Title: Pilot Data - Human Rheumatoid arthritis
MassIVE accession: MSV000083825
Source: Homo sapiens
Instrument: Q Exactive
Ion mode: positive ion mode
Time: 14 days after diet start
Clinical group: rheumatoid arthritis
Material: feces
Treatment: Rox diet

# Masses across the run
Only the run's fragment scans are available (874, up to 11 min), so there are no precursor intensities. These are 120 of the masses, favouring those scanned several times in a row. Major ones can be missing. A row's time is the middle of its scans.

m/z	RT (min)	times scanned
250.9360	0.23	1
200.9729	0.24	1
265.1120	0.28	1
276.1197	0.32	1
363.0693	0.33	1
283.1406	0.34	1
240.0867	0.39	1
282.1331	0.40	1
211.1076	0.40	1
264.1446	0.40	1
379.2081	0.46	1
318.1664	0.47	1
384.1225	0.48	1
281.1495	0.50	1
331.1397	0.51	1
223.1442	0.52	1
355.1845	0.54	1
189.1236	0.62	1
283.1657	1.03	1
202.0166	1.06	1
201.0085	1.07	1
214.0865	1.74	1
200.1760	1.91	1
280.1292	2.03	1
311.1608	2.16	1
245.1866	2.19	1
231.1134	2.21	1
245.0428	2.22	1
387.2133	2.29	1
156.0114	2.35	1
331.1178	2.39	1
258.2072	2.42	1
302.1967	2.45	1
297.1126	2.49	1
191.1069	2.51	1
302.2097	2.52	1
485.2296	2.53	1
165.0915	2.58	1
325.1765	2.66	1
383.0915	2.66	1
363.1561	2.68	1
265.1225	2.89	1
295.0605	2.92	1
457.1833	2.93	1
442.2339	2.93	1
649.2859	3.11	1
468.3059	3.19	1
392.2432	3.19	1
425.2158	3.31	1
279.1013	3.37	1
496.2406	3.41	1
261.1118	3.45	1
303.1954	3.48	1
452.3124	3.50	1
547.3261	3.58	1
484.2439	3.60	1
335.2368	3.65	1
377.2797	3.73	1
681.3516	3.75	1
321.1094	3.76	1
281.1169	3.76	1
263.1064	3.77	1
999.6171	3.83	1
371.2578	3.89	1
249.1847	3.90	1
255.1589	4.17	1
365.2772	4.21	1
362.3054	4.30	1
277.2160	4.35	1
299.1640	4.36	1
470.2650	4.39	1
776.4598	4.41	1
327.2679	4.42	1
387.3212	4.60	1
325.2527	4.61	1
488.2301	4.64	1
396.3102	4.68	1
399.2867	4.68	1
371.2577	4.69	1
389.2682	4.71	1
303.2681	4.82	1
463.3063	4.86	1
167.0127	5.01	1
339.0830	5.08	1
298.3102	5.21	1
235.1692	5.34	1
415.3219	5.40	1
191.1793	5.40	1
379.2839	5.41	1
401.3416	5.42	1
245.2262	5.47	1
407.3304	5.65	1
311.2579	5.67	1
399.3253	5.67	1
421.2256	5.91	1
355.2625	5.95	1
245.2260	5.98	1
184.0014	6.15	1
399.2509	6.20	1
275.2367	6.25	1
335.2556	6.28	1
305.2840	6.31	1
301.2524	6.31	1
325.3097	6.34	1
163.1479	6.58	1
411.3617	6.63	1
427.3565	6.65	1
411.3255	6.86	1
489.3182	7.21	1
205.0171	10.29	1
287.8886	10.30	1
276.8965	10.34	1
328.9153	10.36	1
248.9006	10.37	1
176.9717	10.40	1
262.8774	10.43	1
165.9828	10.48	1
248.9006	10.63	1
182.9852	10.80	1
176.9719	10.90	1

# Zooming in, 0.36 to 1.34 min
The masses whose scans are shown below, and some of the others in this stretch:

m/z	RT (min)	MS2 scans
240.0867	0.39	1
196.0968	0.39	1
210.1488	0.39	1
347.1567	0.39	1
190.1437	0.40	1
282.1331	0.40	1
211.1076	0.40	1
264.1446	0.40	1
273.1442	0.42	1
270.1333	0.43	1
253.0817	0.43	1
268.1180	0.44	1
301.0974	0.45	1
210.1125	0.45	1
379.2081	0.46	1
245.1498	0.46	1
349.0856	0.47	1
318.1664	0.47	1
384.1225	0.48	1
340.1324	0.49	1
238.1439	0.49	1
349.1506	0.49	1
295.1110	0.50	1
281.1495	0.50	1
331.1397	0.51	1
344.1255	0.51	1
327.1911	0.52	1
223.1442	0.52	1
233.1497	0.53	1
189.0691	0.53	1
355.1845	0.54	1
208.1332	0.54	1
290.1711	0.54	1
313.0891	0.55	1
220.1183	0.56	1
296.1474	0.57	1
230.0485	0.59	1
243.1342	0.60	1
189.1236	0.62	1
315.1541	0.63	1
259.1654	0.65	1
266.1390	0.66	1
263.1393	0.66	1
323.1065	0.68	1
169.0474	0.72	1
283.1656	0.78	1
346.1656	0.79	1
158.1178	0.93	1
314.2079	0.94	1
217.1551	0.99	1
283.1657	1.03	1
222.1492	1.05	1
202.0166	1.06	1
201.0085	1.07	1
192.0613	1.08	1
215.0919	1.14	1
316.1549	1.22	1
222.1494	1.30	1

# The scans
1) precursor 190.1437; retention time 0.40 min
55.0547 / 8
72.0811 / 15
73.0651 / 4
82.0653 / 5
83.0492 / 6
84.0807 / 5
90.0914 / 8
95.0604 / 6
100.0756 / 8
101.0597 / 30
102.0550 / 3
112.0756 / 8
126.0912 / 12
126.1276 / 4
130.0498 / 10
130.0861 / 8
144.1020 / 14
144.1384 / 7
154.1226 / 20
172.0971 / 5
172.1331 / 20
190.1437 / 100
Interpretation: Ion C9H20NO3+, likely [M+H]+ of C9H19NO3; structure open. (p = 0.97).
Candidates for C9H19NO3 [M+H]+, with the chance of each:
CC(O)C(C)NCCCCC(=O)O (in silico) (8%)
5-(4-hydroxybutylamino)pentanoic acid, O=C(O)CCCCNCCCCO (7%)
other (85%)
Peak assignments:
55.0547 = C4H7+
72.0811 = C4H10N+
73.0651 = C4H9O+
82.0653 = C5H8N+
83.0492 = C5H7O+
84.0807 = C5H10N+
90.0914 = C4H12NO+
100.0756 = C5H10NO+
101.0597 = C5H9O2+
102.0550 = C4H8NO2+
112.0756 = C6H10NO+
126.0912 = C7H12NO+
126.1276 = C8H16N+
130.0861 = C6H12NO2+
144.1020 = C7H14NO2+
144.1384 = C8H18NO+
154.1226 = C9H16NO+
172.1331 = C9H18NO2+
190.1437 = C9H20NO3+ precursor

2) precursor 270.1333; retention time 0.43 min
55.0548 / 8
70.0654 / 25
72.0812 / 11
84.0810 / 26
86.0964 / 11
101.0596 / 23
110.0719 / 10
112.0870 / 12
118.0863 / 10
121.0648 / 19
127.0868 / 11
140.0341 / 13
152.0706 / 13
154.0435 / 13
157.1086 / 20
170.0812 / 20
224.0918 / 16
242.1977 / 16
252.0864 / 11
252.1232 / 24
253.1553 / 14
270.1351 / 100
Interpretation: Ion formula probably C13H20NO5+. (p = 0.51).
Peak assignments:
55.0548 = C4H7+
70.0654 = C4H8N+
72.0812 = C4H10N+
84.0810 = C5H10N+
86.0964 = C5H12N+
101.0596 = C5H9O2+
118.0863 = C5H12NO2+
121.0648 = C8H9O+
140.0341 = C6H6NO3+
152.0706 = C8H10NO2+
170.0812 = C8H12NO3+
224.0918 = C11H14NO4+
252.1232 = C13H18NO4+
270.1351 = C13H20NO5+ precursor

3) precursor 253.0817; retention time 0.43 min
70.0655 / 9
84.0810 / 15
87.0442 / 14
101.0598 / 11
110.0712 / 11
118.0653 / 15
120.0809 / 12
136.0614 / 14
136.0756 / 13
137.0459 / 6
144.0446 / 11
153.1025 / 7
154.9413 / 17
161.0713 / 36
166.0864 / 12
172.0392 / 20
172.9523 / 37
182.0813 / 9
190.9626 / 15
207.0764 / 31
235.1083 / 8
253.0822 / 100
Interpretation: Losses from the precursor: CH2O2 to 207.0764. Low-mass fragments fit 153.1025 C8H13N2O+, 137.0459 C5H5N4O+, 136.0756 C8H10NO+, 120.0809 C8H10N+, 118.0653 C8H8N+, 110.0712 C5H8N3+, 101.0598 C5H9O2+, 87.0442 C4H7O2+, 84.0810 C5H10N+, 70.0655 C4H8N+. No formula scored well. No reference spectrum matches.

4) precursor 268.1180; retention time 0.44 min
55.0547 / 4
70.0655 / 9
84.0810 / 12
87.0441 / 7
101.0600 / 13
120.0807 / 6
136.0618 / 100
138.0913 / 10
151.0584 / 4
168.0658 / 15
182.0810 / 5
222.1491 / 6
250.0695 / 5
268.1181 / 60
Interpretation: Ion formula probably C13H18NO5+. This ion alone may not settle the call.

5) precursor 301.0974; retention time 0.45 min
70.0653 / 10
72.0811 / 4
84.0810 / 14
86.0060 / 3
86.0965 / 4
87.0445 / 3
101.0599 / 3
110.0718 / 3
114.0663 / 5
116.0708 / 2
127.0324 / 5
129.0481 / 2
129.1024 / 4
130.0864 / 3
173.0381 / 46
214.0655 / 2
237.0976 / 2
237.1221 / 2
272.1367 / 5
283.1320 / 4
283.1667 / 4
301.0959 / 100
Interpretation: Low-mass fragments fit 130.0864 C6H12NO2+, 129.1024 C6H13N2O+, 114.0663 C4H8N3O+, 101.0599 C5H9O2+, 87.0445 C4H7O2+, 86.0965 C5H12N+, 84.0810 C5H10N+, 72.0811 C4H10N+, 70.0653 C4H8N+. Ranked ion formulas (unconfirmed): C11H17N4O4S+, score 0.19. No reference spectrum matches.

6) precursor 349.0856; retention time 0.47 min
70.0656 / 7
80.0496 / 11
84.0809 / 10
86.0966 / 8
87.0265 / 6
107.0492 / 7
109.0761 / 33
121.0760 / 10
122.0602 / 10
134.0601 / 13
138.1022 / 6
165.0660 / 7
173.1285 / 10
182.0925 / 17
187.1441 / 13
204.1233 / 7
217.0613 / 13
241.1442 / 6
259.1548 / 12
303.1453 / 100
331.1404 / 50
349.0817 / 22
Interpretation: Ion formula probably C16H17N2O5S+. This ion alone may not settle the call. Much of the strong signal is not assigned to this ion.

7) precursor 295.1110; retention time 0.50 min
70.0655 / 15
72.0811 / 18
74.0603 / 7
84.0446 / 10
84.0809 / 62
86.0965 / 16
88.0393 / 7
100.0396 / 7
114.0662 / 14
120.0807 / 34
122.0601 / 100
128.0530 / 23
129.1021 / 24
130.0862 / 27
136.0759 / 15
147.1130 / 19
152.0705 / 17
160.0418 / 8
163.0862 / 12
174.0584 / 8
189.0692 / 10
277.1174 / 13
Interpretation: Ranked ion formulas (unconfirmed): C14H19N2O3S+, score 0.66. The first would be C14H18N2O3S as [M+H]+. Under C14H19N2O3S+: assigned ions: 189.0692 C7H13N2O2S+, 174.0584 C7H12NO2S+, 163.0862 C9H11N2O+, 160.0418 C6H10NO2S+, 152.0705 C8H10NO2+, 147.1130 C6H15N2O2+, 136.0759 C8H10NO+, 130.0862 C6H12NO2+, 129.1021 C6H13N2O+, 128.0530 C6H10NS+, 122.0601 C7H8NO+, 120.0807 C8H10N+, 100.0396 C4H6NO2+, 88.0393 C3H6NO2+, 86.0965 C5H12N+, 84.0809 C5H10N+, 84.0446 C4H6NO+, 74.0603 C3H8NO+, 72.0811 C4H10N+, 70.0655 C4H8N+. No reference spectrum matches.

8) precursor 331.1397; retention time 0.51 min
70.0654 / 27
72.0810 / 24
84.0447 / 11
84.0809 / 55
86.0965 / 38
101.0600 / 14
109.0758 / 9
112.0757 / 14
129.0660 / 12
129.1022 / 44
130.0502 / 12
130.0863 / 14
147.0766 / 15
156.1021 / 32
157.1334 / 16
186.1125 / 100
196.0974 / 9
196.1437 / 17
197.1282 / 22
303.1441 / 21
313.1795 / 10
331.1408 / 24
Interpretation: Losses from the precursor: CO to 303.1441. Ranked ion formulas (unconfirmed): C16H19N4O4+, score 0.56. The first would be C16H18N4O4 as [M+H]+. Under C16H19N4O4+: assigned ions: 303.1441 C15H19N4O3+, 196.0974 C10H14NO3+, 156.1021 C8H14NO2+, 147.0766 C5H11N2O3+, 130.0863 C6H12NO2+, 130.0502 C5H8NO3+, 129.1022 C6H13N2O+, 129.0660 C5H9N2O2+, 112.0757 C6H10NO+, 109.0758 C6H9N2+, 101.0600 C5H9O2+, 86.0965 C5H12N+, 84.0809 C5H10N+, 84.0447 C4H6NO+, 72.0810 C4H10N+, 70.0654 C4H8N+. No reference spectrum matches.

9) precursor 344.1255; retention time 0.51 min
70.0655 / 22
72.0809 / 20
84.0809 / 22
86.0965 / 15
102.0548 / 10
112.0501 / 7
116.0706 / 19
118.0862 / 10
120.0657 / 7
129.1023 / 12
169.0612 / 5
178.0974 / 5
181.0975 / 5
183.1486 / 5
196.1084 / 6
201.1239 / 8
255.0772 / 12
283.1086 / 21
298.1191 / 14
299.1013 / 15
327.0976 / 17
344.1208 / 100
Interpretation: Losses from the precursor: CH2O2 to 298.1191. Low-mass fragments fit 169.0612 C7H9N2O3+, 129.1023 C6H13N2O+, 120.0657 C4H10NO3+, 118.0862 C5H12NO2+, 116.0706 C5H10NO2+, 112.0501 C4H6N3O+, 102.0548 C4H8NO2+, 86.0965 C5H12N+, 84.0809 C5H10N+, 72.0809 C4H10N+, 70.0655 C4H8N+. No formula scored well. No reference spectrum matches.

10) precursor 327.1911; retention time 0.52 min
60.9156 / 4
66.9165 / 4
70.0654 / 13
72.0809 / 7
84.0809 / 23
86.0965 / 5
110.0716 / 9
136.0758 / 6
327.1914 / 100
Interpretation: Low-mass fragments fit 136.0758 C8H10NO+, 110.0716 C5H8N3+, 86.0965 C5H12N+, 84.0809 C5H10N+, 72.0809 C4H10N+, 70.0654 C4H8N+. No formula scored well. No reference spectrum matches.

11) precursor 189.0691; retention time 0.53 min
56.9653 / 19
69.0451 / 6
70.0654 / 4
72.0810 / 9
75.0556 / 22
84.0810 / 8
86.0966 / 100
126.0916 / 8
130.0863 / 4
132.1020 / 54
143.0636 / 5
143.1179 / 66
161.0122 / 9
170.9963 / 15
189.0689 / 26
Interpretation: Ion formula probably C7H13N2O2S+. The call may need more than this one scan.

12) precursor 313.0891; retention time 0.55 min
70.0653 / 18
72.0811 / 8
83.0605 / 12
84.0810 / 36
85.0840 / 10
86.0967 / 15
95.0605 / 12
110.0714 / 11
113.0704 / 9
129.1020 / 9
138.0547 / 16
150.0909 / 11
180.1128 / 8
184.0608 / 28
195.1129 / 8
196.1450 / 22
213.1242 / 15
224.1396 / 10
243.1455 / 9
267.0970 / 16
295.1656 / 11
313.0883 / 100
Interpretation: Low-mass fragments fit 138.0547 C7H8NO2+, 113.0704 C5H9N2O+, 110.0714 C5H8N3+, 95.0605 C5H7N2+, 86.0967 C5H12N+, 84.0810 C5H10N+, 83.0605 C4H7N2+, 72.0811 C4H10N+, 70.0653 C4H8N+. No formula scored well. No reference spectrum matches.

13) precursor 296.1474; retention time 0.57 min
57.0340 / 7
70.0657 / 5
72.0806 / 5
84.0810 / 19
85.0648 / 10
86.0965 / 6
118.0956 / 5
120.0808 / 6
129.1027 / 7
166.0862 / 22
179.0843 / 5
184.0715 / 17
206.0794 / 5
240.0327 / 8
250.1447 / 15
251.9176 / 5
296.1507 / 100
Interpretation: Low-mass fragments fit 129.1027 C6H13N2O+, 120.0808 C8H10N+, 86.0965 C5H12N+, 85.0648 C5H9O+, 84.0810 C5H10N+, 72.0806 C4H10N+, 70.0657 C4H8N+, 57.0340 C3H5O+. No formula scored well. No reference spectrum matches.

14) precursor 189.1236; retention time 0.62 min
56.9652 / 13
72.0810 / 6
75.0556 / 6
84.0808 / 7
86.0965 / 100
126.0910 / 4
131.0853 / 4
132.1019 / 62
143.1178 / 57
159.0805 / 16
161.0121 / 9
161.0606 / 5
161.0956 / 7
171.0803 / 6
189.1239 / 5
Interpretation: Ion C8H17N2O3+, likely [M+H]+ of C8H16N2O3; structure open. (p = 0.94). Class: Carboxylic acids and derivatives.
Candidates for C8H16N2O3 [M+H]+, with the chance of each:
Gly-Ile, CCC(C)C(NC(=O)CN)C(=O)O (15%)
Gly-Leu, CC(C)CC(NC(=O)CN)C(=O)O (12%)
other (73%)
Peak assignments:
72.0810 = C4H10N+
75.0556 = C2H7N2O+
84.0808 = C5H10N+
86.0965 = C5H12N+
126.0910 = C7H12NO+
132.1019 = C6H14NO2+
143.1178 = C7H15N2O+
189.1239 = C8H17N2O3+ precursor

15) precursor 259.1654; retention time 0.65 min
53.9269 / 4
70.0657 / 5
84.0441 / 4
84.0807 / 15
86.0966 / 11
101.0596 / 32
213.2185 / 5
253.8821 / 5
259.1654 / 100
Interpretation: Ion C12H23N2O4+, likely [M+H]+ of C12H22N2O4; structure open. (p = 0.71).
Candidates for C12H22N2O4 [M+H]+, with the chance of each:
methyl 4-[1-(2-aminoacetyl)piperidin-3-yl]oxybutanoate, COC(=O)CCCOC1CCCN(C(=O)CN)C1 (14%)
CC(C)CN(CC(N)=O)C(=O)C(C)C(C)C(=O)O (4%)
other (82%)
Peak assignments:
70.0657 = C4H8N+
84.0441 = C4H6NO+
84.0807 = C5H10N+
86.0966 = C5H12N+
101.0596 = C5H9O2+
259.1654 = C12H23N2O4+ precursor

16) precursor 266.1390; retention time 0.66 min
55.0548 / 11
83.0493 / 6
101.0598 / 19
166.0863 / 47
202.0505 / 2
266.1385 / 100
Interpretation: Ion formula probably C14H20NO4+. (p = 0.83).
Peak assignments:
55.0548 = C4H7+
83.0493 = C5H7O+
101.0598 = C5H9O2+
166.0863 = C9H12NO2+
266.1385 = C14H20NO4+ precursor

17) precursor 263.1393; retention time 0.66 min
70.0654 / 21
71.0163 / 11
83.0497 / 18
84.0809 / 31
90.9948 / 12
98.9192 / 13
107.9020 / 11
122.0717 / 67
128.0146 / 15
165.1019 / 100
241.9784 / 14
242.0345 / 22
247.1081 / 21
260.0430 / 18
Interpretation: Ion formula C14H19N2O3+; adduct and structure open. A better scan would help confirm this. (p = 0.92).
Peak assignments:
70.0654 = C4H8N+
83.0497 = C5H7O+
84.0809 = C5H10N+
122.0717 = C8H10O+•
165.1019 = C9H13N2O+
247.1081 = C13H15N2O3+

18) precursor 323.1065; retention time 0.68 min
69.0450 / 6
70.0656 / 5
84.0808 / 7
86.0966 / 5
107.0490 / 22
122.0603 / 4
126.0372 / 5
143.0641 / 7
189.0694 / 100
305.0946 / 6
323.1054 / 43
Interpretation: Ion C15H19N2O4S+, likely [M+H]+ of C15H18N2O4S; structure open. (p = 0.94).
Peak assignments:
69.0450 = C3H5N2+
70.0656 = C4H8N+
84.0808 = C5H10N+
86.0966 = C5H12N+
107.0490 = C7H7O+
122.0603 = C7H8NO+
126.0372 = C6H8NS+
143.0641 = C6H11N2S+
189.0694 = C7H13N2O2S+
305.0946 = C15H17N2O3S+
323.1054 = C15H19N2O4S+ precursor

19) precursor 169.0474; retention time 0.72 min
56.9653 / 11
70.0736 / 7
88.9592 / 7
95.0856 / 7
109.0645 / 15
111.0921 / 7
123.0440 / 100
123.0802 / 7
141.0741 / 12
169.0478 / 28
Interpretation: No formula scored well. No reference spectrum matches.

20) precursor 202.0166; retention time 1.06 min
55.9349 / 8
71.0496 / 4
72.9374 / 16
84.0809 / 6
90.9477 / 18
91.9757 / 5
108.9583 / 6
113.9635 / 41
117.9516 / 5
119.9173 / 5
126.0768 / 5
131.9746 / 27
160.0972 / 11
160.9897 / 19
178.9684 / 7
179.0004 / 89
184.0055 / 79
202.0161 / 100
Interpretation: Probably not a sample metabolite as such: iron adduct ion, FeC6H12NO3+. (p = 0.88)

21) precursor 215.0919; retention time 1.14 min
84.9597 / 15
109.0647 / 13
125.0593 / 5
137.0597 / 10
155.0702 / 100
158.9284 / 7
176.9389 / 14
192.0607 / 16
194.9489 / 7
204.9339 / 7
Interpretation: Ion formula probably C10H15O5+. The call may need more than this one scan. (p = 0.65).
Peak assignments:
109.0647 = C7H9O+
125.0593 = C7H9O2+
137.0597 = C8H9O2+
155.0702 = C8H11O3+

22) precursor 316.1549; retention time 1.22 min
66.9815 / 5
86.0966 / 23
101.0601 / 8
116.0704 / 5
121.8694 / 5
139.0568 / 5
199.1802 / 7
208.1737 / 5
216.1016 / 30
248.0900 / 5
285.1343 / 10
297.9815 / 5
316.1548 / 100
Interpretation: Low-mass fragments fit 116.0704 C5H10NO2+, 101.0601 C5H9O2+, 86.0966 C5H12N+. No formula scored well. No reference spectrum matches.

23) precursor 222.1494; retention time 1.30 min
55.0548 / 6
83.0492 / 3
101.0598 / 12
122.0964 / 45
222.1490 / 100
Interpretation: Ion formula C13H20NO2+; adduct and structure open. (p = 1.00).
Candidates for C13H20NO2 [M]+, with the chance of each:
Cc1cc(C)[n+](CCCCC(=O)O)c(C)c1 (in silico) (14%)
other (86%)
Peak assignments:
55.0548 = C4H7+
83.0492 = C5H7O+
101.0598 = C5H9O2+
122.0964 = C8H12N+
222.1490 = C13H20NO2+ precursor

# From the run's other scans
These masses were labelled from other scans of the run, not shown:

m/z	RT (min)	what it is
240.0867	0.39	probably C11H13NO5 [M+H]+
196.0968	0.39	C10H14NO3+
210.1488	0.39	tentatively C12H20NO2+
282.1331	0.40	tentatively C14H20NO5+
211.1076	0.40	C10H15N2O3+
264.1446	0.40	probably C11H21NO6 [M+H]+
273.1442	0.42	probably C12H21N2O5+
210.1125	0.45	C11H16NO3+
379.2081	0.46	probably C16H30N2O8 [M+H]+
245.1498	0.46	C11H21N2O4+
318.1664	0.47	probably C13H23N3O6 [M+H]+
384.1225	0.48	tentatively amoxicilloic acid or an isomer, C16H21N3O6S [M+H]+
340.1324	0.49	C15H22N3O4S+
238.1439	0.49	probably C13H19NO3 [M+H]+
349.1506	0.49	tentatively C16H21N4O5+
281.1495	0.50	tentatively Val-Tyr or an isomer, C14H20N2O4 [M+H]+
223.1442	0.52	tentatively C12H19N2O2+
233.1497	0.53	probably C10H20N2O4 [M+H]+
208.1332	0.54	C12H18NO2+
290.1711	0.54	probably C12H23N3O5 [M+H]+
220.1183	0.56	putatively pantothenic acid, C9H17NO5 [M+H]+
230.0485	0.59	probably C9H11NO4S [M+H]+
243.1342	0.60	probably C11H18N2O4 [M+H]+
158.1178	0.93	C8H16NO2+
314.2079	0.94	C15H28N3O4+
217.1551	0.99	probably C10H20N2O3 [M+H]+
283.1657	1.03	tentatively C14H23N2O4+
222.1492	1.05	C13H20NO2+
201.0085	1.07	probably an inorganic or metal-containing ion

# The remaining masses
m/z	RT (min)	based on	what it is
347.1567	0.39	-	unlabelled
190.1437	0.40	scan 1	probably C9H19NO3 [M+H]+
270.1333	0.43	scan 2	tentatively C13H20NO5+
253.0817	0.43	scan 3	unlabelled
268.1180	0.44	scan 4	tentatively C13H18NO5+
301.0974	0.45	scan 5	unlabelled
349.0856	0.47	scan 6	tentatively C16H17N2O5S+ (the spectrum may be mixed)
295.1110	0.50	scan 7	unlabelled
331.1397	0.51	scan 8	unlabelled
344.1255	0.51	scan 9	unlabelled
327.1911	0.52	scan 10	unlabelled
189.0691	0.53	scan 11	tentatively C7H13N2O2S+
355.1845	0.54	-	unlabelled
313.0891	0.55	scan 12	unlabelled
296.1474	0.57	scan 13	unlabelled
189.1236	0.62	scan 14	probably C8H16N2O3 [M+H]+
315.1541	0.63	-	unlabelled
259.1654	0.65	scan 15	probably C12H22N2O4 [M+H]+
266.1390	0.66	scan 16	tentatively C14H20NO4+
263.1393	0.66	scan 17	probably C14H19N2O3+
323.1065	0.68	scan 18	probably C15H18N2O4S [M+H]+
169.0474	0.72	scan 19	unlabelled
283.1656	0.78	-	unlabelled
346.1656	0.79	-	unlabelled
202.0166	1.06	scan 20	probably an iron adduct ion
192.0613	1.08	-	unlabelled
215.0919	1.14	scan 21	tentatively C10H15O5+
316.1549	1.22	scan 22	unlabelled
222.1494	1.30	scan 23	C13H20NO2+